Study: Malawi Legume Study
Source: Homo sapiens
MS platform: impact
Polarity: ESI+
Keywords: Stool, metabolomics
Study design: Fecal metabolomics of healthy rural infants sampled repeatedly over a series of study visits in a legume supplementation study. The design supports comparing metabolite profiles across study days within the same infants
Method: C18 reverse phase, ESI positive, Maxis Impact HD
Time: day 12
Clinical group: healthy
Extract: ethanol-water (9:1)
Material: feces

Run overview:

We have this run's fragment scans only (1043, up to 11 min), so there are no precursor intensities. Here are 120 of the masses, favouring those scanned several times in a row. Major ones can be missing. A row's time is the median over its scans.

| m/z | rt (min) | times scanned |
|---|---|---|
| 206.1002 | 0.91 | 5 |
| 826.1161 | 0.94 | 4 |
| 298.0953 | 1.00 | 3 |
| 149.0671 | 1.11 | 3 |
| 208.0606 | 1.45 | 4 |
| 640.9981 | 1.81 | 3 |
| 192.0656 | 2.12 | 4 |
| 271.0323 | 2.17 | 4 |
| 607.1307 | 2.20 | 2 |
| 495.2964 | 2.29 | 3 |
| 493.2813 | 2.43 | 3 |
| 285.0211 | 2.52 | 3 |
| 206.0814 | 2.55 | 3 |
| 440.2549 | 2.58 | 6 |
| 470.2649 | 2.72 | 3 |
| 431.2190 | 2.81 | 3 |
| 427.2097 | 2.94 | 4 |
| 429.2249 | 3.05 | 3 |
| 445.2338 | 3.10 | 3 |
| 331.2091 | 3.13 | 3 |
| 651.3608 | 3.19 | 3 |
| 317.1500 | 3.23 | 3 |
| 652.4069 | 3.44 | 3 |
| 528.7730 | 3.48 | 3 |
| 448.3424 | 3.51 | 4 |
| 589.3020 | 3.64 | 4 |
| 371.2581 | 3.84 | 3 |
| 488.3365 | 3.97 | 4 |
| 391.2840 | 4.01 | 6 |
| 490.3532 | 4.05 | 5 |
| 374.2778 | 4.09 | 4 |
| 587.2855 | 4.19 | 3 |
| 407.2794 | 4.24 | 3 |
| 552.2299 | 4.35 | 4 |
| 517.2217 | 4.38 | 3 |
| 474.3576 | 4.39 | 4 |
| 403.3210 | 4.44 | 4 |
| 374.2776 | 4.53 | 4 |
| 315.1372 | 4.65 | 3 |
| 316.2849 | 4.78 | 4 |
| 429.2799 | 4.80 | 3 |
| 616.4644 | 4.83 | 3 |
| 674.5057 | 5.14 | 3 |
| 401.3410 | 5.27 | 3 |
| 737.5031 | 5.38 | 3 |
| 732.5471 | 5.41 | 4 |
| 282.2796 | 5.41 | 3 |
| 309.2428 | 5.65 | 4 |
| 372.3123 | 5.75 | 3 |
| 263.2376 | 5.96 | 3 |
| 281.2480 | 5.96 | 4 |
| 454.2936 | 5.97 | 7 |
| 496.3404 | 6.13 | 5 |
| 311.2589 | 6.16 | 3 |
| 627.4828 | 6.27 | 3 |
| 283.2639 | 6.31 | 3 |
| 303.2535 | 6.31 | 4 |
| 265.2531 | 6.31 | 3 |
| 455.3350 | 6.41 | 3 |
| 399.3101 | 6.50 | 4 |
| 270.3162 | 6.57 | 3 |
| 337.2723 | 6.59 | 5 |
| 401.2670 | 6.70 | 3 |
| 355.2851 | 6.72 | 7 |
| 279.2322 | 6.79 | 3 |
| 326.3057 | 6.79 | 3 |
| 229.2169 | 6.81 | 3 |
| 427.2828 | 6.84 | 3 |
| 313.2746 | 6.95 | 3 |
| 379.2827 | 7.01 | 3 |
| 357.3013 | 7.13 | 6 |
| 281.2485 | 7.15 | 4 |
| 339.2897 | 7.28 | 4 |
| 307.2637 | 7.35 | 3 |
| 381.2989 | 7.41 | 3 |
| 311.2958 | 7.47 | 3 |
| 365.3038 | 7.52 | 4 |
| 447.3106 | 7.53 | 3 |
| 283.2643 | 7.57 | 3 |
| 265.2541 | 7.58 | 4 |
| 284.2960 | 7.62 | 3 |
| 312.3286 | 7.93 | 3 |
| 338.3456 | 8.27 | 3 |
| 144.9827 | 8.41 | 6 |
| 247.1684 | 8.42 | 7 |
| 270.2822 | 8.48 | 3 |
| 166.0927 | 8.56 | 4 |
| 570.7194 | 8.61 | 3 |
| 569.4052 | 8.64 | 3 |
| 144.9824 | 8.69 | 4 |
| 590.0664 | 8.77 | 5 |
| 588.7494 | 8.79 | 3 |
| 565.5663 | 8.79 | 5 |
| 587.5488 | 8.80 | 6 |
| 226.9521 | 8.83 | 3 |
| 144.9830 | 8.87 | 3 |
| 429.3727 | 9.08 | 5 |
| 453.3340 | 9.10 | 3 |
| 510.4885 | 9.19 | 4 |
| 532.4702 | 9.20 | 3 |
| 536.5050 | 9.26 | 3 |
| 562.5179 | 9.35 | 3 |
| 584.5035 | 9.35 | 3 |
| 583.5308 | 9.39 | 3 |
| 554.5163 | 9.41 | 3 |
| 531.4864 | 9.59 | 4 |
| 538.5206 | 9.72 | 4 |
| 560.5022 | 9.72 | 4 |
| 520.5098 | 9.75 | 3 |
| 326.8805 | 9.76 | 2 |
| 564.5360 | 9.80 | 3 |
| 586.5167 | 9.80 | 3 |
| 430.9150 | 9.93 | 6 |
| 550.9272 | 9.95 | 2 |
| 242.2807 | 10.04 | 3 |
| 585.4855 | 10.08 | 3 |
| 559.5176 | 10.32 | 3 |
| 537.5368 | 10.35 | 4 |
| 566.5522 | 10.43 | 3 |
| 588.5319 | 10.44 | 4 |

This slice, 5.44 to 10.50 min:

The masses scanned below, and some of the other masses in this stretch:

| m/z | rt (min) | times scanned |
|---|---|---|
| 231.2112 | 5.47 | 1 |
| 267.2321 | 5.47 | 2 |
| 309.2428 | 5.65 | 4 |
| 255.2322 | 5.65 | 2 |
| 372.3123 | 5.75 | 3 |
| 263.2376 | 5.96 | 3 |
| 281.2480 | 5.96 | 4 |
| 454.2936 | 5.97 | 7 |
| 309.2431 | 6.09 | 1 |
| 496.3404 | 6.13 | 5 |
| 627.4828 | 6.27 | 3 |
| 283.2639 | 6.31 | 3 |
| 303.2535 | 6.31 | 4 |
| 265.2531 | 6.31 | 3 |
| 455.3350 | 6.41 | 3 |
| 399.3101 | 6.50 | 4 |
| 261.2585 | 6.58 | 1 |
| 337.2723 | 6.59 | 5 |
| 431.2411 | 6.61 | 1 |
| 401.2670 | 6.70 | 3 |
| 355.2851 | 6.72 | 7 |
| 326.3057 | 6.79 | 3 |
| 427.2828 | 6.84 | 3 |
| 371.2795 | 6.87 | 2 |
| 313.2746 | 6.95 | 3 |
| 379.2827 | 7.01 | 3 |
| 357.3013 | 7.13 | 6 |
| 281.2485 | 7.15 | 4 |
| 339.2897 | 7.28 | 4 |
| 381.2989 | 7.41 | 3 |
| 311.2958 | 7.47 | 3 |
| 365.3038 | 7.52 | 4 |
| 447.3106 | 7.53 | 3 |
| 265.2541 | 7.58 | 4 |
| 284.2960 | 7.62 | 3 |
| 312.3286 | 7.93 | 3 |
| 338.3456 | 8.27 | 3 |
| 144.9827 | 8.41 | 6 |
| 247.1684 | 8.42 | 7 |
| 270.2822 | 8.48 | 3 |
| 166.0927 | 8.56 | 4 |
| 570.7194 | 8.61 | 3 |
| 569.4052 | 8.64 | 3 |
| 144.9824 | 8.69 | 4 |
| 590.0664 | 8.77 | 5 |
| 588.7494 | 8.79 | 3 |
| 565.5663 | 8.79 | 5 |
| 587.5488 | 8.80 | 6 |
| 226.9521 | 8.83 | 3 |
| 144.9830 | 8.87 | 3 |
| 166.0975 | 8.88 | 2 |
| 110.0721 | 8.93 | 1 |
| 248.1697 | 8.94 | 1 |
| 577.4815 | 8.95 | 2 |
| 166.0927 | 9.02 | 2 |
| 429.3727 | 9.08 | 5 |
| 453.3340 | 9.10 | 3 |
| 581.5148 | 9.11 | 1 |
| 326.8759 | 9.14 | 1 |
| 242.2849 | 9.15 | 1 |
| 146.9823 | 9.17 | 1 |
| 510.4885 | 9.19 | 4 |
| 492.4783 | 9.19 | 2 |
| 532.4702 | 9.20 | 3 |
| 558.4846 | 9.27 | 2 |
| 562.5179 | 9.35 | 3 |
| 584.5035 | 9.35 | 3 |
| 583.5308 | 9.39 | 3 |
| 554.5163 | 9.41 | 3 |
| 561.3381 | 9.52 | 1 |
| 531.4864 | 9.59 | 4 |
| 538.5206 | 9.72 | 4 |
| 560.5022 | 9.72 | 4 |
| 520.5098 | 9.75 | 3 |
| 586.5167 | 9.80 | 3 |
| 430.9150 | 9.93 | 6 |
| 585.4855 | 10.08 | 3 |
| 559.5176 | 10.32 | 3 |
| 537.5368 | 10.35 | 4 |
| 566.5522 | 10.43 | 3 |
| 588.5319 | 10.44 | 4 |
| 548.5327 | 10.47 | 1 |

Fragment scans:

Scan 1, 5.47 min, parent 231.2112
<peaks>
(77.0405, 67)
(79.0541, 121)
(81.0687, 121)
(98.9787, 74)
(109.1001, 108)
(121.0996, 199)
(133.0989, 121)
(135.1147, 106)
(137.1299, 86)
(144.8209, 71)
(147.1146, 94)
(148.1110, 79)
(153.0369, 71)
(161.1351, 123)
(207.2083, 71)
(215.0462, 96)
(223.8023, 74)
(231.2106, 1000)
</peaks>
Tentative composition C17H27+.

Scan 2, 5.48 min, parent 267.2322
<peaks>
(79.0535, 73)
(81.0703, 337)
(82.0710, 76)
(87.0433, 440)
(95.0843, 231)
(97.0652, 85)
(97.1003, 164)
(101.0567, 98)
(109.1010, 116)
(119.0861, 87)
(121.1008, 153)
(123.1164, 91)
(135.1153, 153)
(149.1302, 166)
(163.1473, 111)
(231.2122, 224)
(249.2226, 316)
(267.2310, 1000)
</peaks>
Composition C17H31O2+; not identified further.
Assigned peaks: 267.2310 C17H31O2+ precursor; 249.2226 C17H29O+ loss of H2O; 163.1473 C12H19+; 123.1164 C9H15+; 121.1008 C9H13+; 119.0861 C9H11+; 109.1010 C8H13+; 97.1003 C7H13+; 97.0652 C6H9O+; 87.0433 C4H7O2+; 81.0703 C6H9+; 79.0535 C6H7+

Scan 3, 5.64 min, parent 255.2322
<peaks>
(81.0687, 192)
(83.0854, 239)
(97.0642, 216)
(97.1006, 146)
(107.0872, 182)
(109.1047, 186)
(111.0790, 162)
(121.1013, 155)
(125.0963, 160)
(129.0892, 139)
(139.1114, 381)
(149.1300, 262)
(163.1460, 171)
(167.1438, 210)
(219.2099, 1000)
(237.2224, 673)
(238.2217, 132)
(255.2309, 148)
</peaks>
Composition C16H31O2+; not identified further.
Assigned peaks: 255.2309 C16H31O2+ precursor; 237.2224 C16H29O+ loss of H2O; 219.2099 C16H27+ loss of 2 H2O; 167.1438 C11H19O+ loss of C5H12O; 139.1114 C9H15O+; 125.0963 C8H13O+; 121.1013 C9H13+; 97.1006 C7H13+; 97.0642 C6H9O+; 83.0854 C6H11+

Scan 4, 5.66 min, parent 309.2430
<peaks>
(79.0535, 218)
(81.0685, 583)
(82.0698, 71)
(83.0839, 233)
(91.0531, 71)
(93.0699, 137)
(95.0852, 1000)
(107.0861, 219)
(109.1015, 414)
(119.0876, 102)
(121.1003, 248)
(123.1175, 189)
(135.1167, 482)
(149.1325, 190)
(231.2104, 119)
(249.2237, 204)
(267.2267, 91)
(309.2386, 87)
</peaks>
Composition C19H33O3+; not identified further.
Assigned peaks: 231.2104 C17H27+ loss of C2H6O3; 149.1325 C11H17+; 135.1167 C10H15+; 123.1175 C9H15+; 121.1003 C9H13+; 109.1015 C8H13+; 107.0861 C8H11+; 95.0852 C7H11+; 93.0699 C7H9+; 79.0535 C6H7+

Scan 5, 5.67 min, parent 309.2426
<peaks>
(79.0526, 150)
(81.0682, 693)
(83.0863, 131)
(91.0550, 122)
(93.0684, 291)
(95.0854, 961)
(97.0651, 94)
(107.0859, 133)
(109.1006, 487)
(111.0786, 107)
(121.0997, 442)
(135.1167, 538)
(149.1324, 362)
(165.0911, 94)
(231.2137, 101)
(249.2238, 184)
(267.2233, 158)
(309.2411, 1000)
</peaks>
Composition C19H33O3+; not identified further.
Assigned peaks: 309.2411 C19H33O3+ precursor; 165.0911 C10H13O2+; 149.1324 C11H17+; 135.1167 C10H15+; 109.1006 C8H13+; 107.0859 C8H11+; 97.0651 C6H9O+; 95.0854 C7H11+; 91.0550 C7H7+; 83.0863 C6H11+

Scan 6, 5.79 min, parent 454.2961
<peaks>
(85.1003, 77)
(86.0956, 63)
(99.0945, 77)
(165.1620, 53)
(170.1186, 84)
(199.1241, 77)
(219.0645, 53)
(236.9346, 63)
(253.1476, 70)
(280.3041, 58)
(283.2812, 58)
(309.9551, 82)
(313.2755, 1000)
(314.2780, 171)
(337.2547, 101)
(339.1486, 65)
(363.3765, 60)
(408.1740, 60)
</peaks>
lysophosphatidylethanolamine; LPE 16:0; C21H44NO7P; [M+H]+. The spectrum gives chain length, not branching or attachment site.
Assigned peaks: 85.1003 C6H13+

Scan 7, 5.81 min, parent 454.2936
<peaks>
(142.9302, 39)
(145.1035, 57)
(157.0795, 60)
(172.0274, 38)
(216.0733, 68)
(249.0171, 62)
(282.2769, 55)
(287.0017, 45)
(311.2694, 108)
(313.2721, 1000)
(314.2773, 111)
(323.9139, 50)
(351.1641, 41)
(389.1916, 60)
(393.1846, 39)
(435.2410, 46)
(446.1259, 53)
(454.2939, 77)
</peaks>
[M+H]+ of LPE 16:0, C21H44NO7P (rule-based lipid annotation). Branching and the place of the chain on the backbone are not determined.
Assigned peaks: 454.2939 C21H45NO7P+ precursor; 313.2721 C19H37O3+

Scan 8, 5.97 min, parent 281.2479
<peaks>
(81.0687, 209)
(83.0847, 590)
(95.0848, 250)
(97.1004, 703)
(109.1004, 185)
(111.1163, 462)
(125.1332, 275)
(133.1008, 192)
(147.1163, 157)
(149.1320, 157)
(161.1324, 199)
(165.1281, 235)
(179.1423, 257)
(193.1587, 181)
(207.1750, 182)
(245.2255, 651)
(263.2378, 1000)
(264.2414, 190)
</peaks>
Composition C18H33O2+; not identified further. Likely class: Fatty Acyls.
Assigned peaks: 263.2378 C18H31O+ loss of H2O; 245.2255 C18H29+ loss of 2 H2O; 207.1750 C14H23O+ loss of C4H10O; 193.1587 C13H21O+ loss of C5H12O; 179.1423 C12H19O+; 165.1281 C11H17O+; 149.1320 C11H17+; 147.1163 C11H15+; 133.1008 C10H13+; 125.1332 C9H17+; 111.1163 C8H15+; 109.1004 C8H13+; 97.1004 C7H13+; 95.0848 C7H11+; 83.0847 C6H11+

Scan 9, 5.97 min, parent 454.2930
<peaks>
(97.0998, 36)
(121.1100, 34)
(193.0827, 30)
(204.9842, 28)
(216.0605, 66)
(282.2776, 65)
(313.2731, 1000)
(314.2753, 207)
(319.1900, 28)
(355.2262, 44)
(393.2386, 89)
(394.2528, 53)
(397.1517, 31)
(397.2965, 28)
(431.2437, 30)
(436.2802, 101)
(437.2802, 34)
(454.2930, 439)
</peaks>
[M+H]+ of LPE 16:0, C21H44NO7P (rule-based lipid annotation).
Assigned peaks: 454.2930 C21H45NO7P+ precursor; 436.2802 C21H43NO6P+ loss of H2O; 393.2386 C19H38O6P+ loss of C2H7NO; 355.2262 C16H36O6P+ loss of C5H9NO; 313.2731 C19H37O3+; 282.2776 C18H36NO+

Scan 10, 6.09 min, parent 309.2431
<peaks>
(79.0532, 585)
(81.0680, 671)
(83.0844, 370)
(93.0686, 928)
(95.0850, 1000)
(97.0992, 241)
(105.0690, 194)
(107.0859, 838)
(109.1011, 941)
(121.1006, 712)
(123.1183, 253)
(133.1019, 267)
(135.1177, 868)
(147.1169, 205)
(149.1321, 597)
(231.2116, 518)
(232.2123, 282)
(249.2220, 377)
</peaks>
Composition C19H33O3+; not identified further.
Assigned peaks: 249.2220 C17H29O+ loss of C2H4O2; 231.2116 C17H27+ loss of C2H6O3; 149.1321 C11H17+; 147.1169 C11H15+; 135.1177 C10H15+; 133.1019 C10H13+; 121.1006 C9H13+; 109.1011 C8H13+; 107.0859 C8H11+; 105.0690 C8H9+; 95.0850 C7H11+; 79.0532 C6H7+

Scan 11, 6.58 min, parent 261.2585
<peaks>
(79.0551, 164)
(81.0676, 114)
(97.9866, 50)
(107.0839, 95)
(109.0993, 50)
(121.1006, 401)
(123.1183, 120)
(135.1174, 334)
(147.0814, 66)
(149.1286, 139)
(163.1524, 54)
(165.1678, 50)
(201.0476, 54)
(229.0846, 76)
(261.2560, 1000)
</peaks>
Composition C19H33+; not identified further.
Assigned peaks: 261.2560 C19H33+ precursor; 135.1174 C10H15+; 121.1006 C9H13+; 79.0551 C6H7+

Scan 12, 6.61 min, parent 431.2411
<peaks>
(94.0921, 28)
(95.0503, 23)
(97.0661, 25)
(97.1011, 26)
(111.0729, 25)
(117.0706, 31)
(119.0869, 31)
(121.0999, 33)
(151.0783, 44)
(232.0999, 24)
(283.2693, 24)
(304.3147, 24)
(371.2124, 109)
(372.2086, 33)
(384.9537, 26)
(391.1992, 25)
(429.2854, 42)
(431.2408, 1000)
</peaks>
Tentative composition C23H36NaO6+.

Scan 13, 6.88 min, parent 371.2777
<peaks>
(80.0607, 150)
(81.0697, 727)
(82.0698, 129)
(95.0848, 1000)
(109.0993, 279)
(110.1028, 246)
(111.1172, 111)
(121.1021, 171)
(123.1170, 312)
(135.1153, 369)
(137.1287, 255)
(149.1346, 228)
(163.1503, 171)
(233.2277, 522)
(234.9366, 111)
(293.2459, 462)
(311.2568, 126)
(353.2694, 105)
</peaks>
Tentative composition C21H39O5+. A better scan would help confirm this.
Assigned peaks: 353.2694 C21H37O4+ loss of H2O; 311.2568 C19H35O3+ loss of C2H4O2; 293.2459 C19H33O2+ loss of C2H6O3; 233.2277 C17H29+; 123.1170 C9H15+; 121.1021 C9H13+; 111.1172 C8H15+; 95.0848 C7H11+; 81.0697 C6H9+

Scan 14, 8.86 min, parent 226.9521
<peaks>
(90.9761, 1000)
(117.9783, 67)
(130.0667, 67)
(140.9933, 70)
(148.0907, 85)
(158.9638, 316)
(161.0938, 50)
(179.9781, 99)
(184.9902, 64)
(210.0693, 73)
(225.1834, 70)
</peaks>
Reads as salt cluster ion.

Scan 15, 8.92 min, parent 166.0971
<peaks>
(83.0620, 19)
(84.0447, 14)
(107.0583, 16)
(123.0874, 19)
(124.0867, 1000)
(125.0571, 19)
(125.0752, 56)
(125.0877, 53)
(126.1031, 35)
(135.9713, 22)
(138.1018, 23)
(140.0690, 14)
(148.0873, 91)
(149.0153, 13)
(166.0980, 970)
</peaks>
Ion C8H12N3O+, likely [M+H]+ of C8H11N3O; structure open. A better scan would help confirm this.
Assigned peaks: 166.0980 C8H12N3O+ precursor; 148.0873 C8H10N3+ loss of H2O; 124.0867 C6H10N3+ loss of C2H2O

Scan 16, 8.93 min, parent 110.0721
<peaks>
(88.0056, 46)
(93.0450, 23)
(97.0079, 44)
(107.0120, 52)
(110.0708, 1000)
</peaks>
Tentative composition C5H8N3+. A better scan would help confirm this.

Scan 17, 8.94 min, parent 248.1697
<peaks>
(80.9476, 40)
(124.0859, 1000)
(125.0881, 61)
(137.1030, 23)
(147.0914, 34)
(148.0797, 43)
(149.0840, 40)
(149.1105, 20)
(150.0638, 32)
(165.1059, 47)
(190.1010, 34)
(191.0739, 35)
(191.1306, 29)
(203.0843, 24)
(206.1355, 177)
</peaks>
Tentative composition C12H19N6+. The selected precursor is its M+1 isotope peak.

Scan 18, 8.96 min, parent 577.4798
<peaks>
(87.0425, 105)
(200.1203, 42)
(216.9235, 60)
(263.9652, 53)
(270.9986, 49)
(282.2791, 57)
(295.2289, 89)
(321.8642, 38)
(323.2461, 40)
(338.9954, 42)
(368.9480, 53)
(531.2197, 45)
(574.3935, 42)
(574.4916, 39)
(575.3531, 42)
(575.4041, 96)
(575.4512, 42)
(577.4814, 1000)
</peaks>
Tentative composition C34H66NaO5+. A better scan would help confirm this.

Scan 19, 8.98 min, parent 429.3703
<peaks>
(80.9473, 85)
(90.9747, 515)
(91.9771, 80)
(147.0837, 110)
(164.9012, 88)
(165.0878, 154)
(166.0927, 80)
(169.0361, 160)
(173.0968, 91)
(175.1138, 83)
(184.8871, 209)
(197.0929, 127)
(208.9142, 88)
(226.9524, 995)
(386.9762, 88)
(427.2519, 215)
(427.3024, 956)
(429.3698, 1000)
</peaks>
Composition C29H49O2+; not identified further. A better scan would help confirm this. Much of the strong signal is not assigned to this ion.

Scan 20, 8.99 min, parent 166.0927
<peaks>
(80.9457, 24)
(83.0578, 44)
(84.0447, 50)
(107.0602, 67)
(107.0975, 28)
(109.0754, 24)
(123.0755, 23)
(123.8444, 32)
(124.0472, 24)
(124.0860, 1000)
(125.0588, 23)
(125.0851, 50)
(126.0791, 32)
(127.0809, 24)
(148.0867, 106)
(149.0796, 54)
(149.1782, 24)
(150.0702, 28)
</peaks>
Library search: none. No confident formula.

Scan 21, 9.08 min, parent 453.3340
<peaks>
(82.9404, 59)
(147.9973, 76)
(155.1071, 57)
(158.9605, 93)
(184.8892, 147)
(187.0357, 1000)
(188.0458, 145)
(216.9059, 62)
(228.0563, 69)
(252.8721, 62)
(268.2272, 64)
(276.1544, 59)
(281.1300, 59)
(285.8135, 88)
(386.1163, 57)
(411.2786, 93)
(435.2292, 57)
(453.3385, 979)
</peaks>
Tentative composition C30H45O3+. A better scan would help confirm this.

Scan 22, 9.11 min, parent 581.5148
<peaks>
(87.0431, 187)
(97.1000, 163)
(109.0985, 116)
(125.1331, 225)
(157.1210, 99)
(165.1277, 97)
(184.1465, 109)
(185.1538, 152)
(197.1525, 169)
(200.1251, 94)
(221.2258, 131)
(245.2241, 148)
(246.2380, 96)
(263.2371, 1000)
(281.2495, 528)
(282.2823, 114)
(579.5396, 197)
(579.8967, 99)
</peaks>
Tentative composition C36H69O5+.
Assigned peaks: 263.2371 C18H31O+; 221.2258 C16H29+; 197.1525 C12H21O2+; 185.1538 C11H21O2+; 165.1277 C11H17O+; 125.1331 C9H17+; 87.0431 C4H7O2+

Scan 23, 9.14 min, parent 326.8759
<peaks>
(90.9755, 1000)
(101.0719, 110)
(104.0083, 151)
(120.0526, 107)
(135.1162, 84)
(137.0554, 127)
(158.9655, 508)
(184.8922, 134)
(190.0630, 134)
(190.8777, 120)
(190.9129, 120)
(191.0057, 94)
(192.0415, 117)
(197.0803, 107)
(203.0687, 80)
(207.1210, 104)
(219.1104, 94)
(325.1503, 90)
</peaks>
Likely salt cluster ion: C2H4O4Cl2F3Na3K+. A better scan would help confirm this.

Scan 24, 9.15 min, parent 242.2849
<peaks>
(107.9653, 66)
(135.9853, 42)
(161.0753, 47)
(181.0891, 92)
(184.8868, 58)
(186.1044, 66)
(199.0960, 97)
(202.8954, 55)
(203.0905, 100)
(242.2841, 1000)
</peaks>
Tentative composition C16H36N+.

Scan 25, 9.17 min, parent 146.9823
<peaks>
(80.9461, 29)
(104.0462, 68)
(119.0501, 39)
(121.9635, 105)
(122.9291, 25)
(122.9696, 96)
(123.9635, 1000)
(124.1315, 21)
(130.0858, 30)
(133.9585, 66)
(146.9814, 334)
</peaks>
Reads as inorganic or metal-containing ion.

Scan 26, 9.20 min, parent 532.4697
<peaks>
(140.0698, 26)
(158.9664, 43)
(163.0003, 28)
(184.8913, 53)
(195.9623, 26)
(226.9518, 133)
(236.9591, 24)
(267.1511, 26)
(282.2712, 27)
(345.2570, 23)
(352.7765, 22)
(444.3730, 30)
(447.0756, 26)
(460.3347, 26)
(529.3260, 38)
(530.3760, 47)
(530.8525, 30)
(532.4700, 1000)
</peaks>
Composition C32H63NNaO3+; not identified further. This ion alone may not settle the call.

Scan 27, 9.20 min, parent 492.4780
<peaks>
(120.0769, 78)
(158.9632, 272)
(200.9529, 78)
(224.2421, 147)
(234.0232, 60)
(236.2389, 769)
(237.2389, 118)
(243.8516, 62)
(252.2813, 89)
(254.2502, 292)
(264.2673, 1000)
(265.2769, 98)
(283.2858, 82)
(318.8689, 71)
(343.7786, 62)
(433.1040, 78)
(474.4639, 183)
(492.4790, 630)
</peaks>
Composition C32H62NO2+; not identified further.

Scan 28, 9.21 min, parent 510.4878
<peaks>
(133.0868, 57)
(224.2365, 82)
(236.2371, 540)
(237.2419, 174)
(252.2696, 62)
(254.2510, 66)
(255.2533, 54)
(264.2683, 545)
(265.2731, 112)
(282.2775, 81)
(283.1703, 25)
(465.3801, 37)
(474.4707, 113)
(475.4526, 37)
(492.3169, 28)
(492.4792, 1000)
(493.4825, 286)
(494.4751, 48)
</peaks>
Fragments are those of a ceramide. Mass fits Cer 32:1;O2, C32H63NO3, as [M+H]+. Sum composition; the individual chains are not resolved.
Assigned peaks: 492.4792 C32H62NO2+ loss of H2O; 282.2775 C18H36NO+; 264.2683 C18H34N+; 252.2696 C17H34N+; 236.2371 C16H30N+; 224.2365 C15H30N+

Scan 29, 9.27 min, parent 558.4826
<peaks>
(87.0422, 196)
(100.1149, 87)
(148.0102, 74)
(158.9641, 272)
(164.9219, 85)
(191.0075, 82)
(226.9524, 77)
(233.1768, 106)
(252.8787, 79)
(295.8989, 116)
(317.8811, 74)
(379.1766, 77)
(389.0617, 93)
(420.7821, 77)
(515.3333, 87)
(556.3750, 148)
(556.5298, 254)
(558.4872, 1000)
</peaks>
Tentative composition C34H65NNaO3+. This ion alone may not settle the call.

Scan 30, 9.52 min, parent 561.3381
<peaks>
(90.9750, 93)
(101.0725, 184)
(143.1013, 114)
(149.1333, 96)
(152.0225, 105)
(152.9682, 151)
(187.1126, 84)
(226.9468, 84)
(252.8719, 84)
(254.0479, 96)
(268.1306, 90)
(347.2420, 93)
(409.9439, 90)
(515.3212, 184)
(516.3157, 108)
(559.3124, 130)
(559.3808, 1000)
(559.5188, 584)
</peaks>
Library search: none. No confident formula. Losses from the precursor: CH3NO to 516.3157. Low-mass fragments fit 149.1333 C11H17+.

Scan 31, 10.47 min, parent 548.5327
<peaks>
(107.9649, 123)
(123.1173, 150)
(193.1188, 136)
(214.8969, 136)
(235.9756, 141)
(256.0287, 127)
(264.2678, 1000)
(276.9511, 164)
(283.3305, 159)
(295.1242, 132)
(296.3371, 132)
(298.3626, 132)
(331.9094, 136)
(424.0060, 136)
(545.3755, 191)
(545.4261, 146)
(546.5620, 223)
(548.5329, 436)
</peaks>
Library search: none. No confident formula. Low-mass fragments fit 123.1173 C9H15+.

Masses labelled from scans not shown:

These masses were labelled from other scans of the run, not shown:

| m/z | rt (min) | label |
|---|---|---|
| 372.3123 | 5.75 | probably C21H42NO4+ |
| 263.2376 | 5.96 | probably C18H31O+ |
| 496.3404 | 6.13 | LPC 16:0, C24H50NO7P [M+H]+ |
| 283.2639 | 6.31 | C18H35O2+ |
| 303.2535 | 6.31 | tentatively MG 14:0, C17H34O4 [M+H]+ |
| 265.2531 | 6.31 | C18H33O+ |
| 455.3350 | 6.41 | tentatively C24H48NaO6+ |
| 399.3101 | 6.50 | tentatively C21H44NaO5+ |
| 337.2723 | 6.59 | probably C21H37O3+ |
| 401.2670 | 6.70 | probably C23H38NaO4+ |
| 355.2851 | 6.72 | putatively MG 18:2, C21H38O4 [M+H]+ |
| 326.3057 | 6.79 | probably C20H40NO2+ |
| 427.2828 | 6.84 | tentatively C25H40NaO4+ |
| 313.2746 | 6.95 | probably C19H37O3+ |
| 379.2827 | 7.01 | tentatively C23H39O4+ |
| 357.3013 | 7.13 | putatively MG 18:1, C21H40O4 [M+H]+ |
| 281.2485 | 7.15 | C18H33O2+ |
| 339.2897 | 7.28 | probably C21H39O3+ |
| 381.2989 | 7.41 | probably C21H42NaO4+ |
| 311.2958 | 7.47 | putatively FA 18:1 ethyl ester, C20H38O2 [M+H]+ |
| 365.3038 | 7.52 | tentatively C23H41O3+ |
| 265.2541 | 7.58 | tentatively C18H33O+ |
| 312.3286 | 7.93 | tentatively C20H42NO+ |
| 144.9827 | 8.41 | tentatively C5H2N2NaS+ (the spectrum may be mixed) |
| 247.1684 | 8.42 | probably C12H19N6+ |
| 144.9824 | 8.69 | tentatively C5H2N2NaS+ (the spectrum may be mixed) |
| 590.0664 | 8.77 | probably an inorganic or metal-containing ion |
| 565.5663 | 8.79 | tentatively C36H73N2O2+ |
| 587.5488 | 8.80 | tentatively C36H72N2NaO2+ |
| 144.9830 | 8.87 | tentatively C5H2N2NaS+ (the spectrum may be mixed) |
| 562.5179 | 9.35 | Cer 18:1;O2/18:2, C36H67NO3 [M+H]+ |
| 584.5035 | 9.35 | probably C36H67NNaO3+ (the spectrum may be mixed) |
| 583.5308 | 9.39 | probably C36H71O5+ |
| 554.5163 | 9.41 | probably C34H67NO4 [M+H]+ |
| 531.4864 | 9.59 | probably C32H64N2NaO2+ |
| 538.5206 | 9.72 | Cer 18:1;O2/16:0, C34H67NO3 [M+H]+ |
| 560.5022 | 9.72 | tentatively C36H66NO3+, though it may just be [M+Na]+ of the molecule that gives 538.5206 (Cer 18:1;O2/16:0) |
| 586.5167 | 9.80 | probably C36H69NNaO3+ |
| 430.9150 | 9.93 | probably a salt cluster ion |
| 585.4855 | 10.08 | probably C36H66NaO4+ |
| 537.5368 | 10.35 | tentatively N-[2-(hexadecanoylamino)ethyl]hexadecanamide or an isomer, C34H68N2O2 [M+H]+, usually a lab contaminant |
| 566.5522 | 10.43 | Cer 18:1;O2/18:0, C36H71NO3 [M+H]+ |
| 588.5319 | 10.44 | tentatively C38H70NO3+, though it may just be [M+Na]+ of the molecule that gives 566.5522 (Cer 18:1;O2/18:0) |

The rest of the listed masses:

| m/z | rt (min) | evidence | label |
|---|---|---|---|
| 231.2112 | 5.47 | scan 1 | tentatively C17H27+ |
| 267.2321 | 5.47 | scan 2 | C17H31O2+ |
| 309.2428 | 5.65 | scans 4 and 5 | C19H33O3+ |
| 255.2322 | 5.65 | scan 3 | C16H31O2+ |
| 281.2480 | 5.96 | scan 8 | C18H33O2+ |
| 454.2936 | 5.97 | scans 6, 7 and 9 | LPE 16:0, C21H44NO7P [M+H]+ |
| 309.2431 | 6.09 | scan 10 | C19H33O3+ |
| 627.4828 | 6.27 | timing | probably [2M+Na]+ of the molecule that gives 303.2535 (tentatively MG 14:0) |
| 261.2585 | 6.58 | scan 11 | C19H33+ |
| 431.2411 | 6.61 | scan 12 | tentatively C23H36NaO6+ |
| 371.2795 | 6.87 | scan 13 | tentatively C21H39O5+ |
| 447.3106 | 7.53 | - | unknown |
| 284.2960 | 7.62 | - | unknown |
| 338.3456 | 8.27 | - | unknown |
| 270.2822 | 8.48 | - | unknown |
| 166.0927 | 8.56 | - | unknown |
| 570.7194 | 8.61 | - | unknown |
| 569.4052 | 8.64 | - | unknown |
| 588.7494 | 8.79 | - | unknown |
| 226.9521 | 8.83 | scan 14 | probably a salt cluster ion |
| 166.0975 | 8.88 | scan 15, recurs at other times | probably C8H11N3O [M+H]+ (perhaps background, or a peak's tail) |
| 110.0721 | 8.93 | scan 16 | tentatively C5H8N3+ |
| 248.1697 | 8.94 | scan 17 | perhaps an isotope peak of C12H19N6+ |
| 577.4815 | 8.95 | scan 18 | tentatively C34H66NaO5+ |
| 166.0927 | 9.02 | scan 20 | unknown |
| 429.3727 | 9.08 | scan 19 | probably C29H49O2+ (the spectrum may be mixed) |
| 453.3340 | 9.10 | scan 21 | tentatively C30H45O3+ |
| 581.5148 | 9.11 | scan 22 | tentatively C36H69O5+ |
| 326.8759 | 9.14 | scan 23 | probably a salt cluster ion |
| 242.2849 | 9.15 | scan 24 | tentatively C16H36N+ |
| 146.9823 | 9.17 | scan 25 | probably an inorganic or metal-containing ion |
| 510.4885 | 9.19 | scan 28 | Cer 32:1;O2, C32H63NO3 [M+H]+ |
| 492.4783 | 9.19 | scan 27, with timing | probably [M+H-H2O]+ of the molecule that gives 510.4885 (Cer 32:1;O2) |
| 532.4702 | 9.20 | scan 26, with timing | probably [M+Na]+ of the molecule that gives 510.4885 (Cer 32:1;O2) |
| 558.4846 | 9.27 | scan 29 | tentatively C34H65NNaO3+ |
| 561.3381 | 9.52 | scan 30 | unknown |
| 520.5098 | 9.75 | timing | probably [M+H-H2O]+ of the molecule that gives 538.5206 (Cer 18:1;O2/16:0) |
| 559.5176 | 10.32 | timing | probably [M+Na]+ of the molecule that gives 537.5368 (tentatively N-[2-(hexadecanoylamino)ethyl]hexadecanamide or an isomer), usually a lab contaminant |
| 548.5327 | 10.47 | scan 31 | unknown |

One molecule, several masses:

- At 6.31 min, 2 masses probably come from one molecule, tentatively MG 14:0 (C17H34O4): 303.2535 [M+H]+ and 627.4828 [2M+Na]+.
- At 9.19 min, 3 masses probably come from one molecule, Cer 32:1;O2 (C32H63NO3): 510.4885 [M+H]+, 532.4702 [M+Na]+ and 492.4783 [M+H-H2O]+.
- At 9.72 min, 2 masses probably come from one molecule, Cer 18:1;O2/16:0 (C34H67NO3): 538.5206 [M+H]+ and 520.5098 [M+H-H2O]+.
- At 10.35 min, 2 masses probably come from one molecule, tentatively N-[2-(hexadecanoylamino)ethyl]hexadecanamide or an isomer (C34H68N2O2), usually a lab contaminant: 537.5368 [M+H]+ and 559.5176 [M+Na]+.